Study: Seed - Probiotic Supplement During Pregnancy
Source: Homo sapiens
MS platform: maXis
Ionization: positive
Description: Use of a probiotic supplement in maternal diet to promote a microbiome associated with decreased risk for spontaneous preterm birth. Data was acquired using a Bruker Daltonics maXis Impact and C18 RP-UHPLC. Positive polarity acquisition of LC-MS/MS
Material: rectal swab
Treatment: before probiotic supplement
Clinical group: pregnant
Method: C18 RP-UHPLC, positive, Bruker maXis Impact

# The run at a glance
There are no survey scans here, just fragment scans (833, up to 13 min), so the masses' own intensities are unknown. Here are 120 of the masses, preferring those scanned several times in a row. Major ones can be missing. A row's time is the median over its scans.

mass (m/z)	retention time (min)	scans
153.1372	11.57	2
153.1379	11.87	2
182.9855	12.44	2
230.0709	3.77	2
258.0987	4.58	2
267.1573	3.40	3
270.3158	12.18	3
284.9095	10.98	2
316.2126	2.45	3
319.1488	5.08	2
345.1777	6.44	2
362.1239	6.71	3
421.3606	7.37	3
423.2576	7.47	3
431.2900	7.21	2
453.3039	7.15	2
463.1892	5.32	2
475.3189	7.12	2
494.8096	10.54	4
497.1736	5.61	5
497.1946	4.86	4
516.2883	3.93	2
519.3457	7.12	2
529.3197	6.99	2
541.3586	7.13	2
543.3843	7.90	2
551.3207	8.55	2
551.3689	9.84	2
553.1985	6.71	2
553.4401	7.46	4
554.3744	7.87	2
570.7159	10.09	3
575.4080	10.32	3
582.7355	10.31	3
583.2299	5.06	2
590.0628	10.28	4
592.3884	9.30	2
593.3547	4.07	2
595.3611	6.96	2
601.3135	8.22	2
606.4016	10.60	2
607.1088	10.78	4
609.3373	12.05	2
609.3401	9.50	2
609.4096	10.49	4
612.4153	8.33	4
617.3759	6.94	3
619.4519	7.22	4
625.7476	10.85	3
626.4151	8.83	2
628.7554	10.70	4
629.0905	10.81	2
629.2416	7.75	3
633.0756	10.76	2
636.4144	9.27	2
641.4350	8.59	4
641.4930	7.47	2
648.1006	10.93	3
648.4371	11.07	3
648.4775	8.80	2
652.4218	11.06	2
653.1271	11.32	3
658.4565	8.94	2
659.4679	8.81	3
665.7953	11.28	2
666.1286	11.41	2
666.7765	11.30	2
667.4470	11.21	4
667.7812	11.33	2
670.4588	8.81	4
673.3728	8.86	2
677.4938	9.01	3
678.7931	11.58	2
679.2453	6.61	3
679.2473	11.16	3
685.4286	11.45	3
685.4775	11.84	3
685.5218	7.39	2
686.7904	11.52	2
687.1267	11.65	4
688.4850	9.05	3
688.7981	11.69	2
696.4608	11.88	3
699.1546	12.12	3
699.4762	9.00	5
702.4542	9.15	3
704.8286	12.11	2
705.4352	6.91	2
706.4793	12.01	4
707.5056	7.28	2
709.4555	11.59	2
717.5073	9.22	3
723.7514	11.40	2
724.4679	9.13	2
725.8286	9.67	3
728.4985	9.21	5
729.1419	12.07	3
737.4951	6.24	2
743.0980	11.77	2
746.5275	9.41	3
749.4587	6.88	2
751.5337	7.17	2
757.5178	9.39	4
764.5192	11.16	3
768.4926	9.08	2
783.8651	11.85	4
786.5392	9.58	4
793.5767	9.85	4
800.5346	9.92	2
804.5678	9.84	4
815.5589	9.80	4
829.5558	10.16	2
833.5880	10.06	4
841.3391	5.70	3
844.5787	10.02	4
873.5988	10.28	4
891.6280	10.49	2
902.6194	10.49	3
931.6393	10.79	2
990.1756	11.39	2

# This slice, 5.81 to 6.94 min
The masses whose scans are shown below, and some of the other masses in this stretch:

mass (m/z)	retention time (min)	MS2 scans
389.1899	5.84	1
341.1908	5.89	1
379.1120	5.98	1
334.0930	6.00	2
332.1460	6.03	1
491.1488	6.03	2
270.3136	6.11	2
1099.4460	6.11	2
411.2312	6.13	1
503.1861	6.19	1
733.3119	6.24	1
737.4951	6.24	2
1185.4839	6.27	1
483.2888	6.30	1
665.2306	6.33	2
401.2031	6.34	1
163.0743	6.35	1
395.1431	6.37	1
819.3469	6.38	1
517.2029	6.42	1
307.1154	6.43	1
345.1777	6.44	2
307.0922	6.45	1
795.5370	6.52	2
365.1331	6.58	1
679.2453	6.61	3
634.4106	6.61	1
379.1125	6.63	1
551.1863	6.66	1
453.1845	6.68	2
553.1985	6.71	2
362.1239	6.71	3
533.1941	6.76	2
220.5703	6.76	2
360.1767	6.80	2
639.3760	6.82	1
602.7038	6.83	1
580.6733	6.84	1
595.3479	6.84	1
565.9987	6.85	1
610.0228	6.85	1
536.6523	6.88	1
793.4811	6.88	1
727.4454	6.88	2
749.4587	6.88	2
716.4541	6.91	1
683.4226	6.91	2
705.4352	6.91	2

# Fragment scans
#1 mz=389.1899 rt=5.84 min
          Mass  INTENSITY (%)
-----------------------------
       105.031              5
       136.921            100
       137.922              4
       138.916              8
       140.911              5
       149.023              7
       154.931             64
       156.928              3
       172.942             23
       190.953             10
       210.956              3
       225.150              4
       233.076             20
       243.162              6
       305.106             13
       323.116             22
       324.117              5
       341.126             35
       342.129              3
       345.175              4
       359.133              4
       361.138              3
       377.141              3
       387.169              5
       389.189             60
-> Tentative composition C20H30NaO6+. A better scan would help confirm this. Some main peaks are unassigned, so the spectrum may be mixed.

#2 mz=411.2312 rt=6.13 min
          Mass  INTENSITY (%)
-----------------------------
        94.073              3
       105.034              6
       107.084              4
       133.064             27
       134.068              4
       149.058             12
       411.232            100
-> Formula candidates: C24H31N2O4+ 0.10. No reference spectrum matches.

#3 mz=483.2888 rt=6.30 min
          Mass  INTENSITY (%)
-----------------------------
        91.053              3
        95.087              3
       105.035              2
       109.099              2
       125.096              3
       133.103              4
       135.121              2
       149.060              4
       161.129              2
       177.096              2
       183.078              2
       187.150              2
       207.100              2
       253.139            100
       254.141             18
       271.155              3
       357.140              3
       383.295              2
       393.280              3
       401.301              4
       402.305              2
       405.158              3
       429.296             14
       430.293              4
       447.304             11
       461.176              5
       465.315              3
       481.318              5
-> Tentative composition C24H44NaO8+. Confidence 0.80.
Assigned peaks:
  133.103 C10H13+
  253.139 C12H22NaO4+

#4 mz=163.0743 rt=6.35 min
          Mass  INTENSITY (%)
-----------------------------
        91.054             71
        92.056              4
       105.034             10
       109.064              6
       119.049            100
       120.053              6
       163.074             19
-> Tentative composition C8H12NaO2+.

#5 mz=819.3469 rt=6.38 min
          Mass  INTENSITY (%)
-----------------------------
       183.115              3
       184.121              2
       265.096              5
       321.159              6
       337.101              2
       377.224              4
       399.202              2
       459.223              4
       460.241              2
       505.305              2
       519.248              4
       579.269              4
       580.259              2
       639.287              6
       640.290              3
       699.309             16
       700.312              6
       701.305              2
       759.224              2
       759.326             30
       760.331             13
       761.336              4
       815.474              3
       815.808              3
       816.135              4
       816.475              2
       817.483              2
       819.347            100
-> Precursor loses C2H4O2 to 759.326, C6H12O6 to 639.287. No confident formula. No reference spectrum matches.

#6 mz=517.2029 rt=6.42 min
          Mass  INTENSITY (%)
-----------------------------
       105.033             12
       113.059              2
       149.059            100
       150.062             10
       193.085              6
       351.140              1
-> Tentative composition C27H33O10+. A better scan would help confirm this. Confidence 0.78.
Structure candidates for C27H32O10 [M+H]+, most likely first:
  O=C(CCCC(=O)OCCOCCOC(=O)c1ccccc1)OCCOCCOC(=O)c1ccccc1 (in silico): 11%
  other: 89%
Assigned peaks:
  105.033 C7H5O+
  149.059 C9H9O2+
  193.085 C11H13O3+

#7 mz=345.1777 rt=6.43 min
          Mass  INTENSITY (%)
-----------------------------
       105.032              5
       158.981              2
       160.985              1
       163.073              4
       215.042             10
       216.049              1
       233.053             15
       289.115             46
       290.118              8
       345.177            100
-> Likely formula C15H31O5P ([M+Na]+, ion C15H31NaO5P+). Confidence 0.73. Class: Organic phosphonic acids and derivatives. A better scan would help confirm this.
Structure candidates for C15H31O5P [M+Na]+, most likely first:
  butyl 3-dibutoxyphosphorylpropanoate, CCCCOC(=O)CCP(=O)(OCCCC)OCCCC: 33%
  butyl 2-dibutoxyphosphorylpropanoate, CCCCOC(=O)C(C)P(=O)(OCCCC)OCCCC: 5%
  other: 62%
Assigned peaks:
  233.053 C7H15NaO5P+
  289.115 C11H23NaO5P+
  345.177 precursor

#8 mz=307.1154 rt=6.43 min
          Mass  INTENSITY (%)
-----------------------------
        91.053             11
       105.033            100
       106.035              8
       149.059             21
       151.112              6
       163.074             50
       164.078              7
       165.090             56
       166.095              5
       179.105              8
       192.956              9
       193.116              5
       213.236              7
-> Formula candidates: C11H19N2O8+ 0.11. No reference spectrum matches.

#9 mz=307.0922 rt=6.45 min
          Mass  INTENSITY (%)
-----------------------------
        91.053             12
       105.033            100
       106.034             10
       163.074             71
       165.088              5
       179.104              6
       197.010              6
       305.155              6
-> [M+Na]+ of C17H16O4; best candidate, uncertain: CC(COC(=O)c1ccccc1)OC(=O)c1ccccc1. A better scan would help confirm this. Confidence 0.60.
Structure candidates for C17H16O4 [M+Na]+, most likely first:
  CC(COC(=O)c1ccccc1)OC(=O)c1ccccc1: 60%
  other: 40%
Assigned peaks:
  105.033 C7H5O+

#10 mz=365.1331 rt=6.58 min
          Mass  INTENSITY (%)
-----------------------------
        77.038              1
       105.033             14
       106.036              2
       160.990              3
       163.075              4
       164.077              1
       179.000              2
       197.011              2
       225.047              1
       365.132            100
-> [M+Na]+ of C20H22O5; best candidate, uncertain: Di(propylene glycol) dibenzoate, CC(COCC(C)OC(=O)c1ccccc1)OC(=O)c1ccccc1. This ion alone may not settle the call. Confidence 0.54.

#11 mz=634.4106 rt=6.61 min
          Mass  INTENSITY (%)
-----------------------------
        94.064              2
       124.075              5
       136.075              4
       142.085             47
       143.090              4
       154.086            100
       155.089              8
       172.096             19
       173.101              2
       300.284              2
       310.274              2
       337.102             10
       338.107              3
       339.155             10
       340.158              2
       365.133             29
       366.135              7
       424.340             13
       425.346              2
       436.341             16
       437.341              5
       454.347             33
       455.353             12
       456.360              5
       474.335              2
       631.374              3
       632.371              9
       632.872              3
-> Precursor loses C6H12O6 to 454.347. Formula candidates: C32H61NO9P+ 0.33. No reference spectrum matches.

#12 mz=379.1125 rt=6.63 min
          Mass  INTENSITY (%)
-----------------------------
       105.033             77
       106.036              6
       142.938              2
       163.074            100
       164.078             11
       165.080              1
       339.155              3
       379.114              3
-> Likely formula C20H20O6 ([M+Na]+, ion C20H20NaO6+). Confidence 0.74. Class: Benzene and substituted derivatives. A better scan would help confirm this.

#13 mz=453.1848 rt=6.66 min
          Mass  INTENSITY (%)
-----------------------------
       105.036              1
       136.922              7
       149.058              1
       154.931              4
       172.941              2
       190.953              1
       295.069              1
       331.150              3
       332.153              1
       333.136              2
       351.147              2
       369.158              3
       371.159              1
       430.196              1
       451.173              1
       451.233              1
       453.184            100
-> Tentative composition C24H30NaO7+. A better scan would help confirm this.

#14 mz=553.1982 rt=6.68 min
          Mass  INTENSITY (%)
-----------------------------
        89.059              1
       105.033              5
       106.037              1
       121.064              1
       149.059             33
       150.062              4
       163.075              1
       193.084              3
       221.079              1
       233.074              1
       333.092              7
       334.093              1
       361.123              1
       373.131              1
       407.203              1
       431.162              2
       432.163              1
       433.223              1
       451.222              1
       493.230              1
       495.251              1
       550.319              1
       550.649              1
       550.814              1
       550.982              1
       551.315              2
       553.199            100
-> Tentative composition C28H34NaO10+. A better scan would help confirm this. Confidence 0.70.
Structure candidates for C28H34O10 [M+Na]+, most likely first:
  bis[2-(2-benzoyloxyethoxy)ethyl] hexanedioate, O=C(CCCCC(=O)OCCOCCOC(=O)c1ccccc1)OCCOCCOC(=O)c1ccccc1: 34%
  other: 66%
Assigned peaks:
  163.075 C10H11O2+
  193.084 C9H14NaO3+
  333.092 C15H18NaO7+
  553.199 precursor

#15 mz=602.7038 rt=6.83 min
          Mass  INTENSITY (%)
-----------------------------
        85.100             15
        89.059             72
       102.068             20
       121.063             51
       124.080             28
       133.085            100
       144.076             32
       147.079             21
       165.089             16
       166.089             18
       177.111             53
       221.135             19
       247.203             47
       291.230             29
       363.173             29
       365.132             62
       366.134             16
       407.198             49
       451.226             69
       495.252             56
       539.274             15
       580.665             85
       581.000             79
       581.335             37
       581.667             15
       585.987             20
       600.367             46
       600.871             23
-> Low-mass fragments fit 89.059 C4H9O2+, 85.100 C6H13+. No confident formula. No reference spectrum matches.

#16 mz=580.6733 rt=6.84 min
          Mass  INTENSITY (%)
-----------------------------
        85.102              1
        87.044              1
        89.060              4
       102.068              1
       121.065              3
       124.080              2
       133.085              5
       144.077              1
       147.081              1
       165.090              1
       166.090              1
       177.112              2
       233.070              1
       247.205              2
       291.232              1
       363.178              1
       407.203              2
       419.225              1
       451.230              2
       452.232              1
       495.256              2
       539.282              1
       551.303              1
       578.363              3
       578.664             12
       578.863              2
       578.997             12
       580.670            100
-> Low-mass fragments fit 89.060 C4H9O2+, 87.044 C4H7O2+, 85.102 C6H13+. No confident formula. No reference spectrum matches.

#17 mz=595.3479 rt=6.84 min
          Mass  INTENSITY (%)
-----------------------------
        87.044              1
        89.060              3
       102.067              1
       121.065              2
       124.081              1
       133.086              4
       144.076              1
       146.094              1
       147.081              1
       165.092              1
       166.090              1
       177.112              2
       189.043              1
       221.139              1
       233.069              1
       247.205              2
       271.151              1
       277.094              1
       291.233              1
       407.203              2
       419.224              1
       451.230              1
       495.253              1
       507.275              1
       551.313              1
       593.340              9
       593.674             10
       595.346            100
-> Low-mass fragments fit 89.060 C4H9O2+, 87.044 C4H7O2+. No confident formula. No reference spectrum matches.

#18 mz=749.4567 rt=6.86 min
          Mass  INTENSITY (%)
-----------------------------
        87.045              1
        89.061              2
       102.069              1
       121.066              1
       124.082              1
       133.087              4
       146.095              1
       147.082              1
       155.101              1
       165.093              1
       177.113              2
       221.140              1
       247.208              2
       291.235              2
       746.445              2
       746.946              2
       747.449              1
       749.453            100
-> Low-mass fragments fit 89.061 C4H9O2+, 87.045 C4H7O2+. No confident formula. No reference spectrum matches.

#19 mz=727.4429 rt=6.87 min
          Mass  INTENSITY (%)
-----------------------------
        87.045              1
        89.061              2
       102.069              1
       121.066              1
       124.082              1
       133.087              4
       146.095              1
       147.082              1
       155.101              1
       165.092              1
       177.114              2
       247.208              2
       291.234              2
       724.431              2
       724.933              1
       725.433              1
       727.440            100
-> Low-mass fragments fit 89.061 C4H9O2+, 87.045 C4H7O2+. No confident formula. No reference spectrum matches.

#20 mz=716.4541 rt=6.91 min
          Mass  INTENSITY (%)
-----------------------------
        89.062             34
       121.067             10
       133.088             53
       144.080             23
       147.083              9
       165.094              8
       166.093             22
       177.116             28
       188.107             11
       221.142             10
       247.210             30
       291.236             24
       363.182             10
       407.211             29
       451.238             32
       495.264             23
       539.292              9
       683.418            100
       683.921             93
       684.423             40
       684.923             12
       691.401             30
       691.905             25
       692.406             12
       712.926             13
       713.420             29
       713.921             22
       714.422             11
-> Low-mass fragments fit 89.062 C4H9O2+. No confident formula. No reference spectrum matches.

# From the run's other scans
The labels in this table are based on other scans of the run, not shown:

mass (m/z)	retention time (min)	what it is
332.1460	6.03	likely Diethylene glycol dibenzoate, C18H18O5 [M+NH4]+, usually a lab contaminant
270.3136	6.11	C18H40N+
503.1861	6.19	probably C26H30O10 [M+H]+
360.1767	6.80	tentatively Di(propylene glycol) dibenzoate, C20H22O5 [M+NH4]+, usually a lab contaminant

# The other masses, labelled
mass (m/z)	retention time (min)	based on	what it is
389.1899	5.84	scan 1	tentatively C20H30NaO6+ (the spectrum may be mixed)
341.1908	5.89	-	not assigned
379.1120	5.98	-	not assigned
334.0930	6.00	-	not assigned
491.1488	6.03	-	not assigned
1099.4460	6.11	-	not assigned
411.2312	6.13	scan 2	not assigned
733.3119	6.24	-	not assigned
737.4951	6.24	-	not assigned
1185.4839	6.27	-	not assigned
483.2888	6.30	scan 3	tentatively C24H44NaO8+
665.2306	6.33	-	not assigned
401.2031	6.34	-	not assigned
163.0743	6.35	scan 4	tentatively C8H12NaO2+
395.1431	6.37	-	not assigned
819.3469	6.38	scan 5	not assigned
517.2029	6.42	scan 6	tentatively C27H33O10+
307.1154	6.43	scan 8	not assigned
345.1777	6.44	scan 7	probably C15H31O5P [M+Na]+
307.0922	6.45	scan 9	tentatively CC(COC(=O)c1ccccc1)OC(=O)c1ccccc1, C17H16O4 [M+Na]+, usually a lab contaminant
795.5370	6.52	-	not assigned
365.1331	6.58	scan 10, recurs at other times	tentatively Di(propylene glycol) dibenzoate, C20H22O5 [M+Na]+, usually a lab contaminant (perhaps background, or a peak's tail)
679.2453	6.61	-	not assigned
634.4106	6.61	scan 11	not assigned
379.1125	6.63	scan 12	probably C20H20O6 [M+Na]+
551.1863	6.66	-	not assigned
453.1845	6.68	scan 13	tentatively C24H30NaO7+
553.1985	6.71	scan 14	tentatively C28H34NaO10+
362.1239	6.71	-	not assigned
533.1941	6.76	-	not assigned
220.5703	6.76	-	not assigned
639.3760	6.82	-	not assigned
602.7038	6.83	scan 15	not assigned
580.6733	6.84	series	probably an ethoxylated polymer, in a series 44.026 Da apart in neutral mass
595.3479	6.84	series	probably an ethoxylated polymer, in a series 44.026 Da apart in neutral mass
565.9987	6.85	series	probably an ethoxylated polymer, in a series 44.026 Da apart in neutral mass
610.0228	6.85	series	probably an ethoxylated polymer, in a series 44.026 Da apart in neutral mass
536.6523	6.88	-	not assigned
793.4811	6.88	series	probably an ethoxylated polymer, in a series 44.026 Da apart in neutral mass
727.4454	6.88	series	probably an ethoxylated polymer, in a series 44.026 Da apart in neutral mass
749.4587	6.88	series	probably an ethoxylated polymer, in a series 44.026 Da apart in neutral mass
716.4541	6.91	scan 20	not assigned
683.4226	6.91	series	probably an ethoxylated polymer, in a series 44.026 Da apart in neutral mass
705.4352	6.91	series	probably an ethoxylated polymer, in a series 44.026 Da apart in neutral mass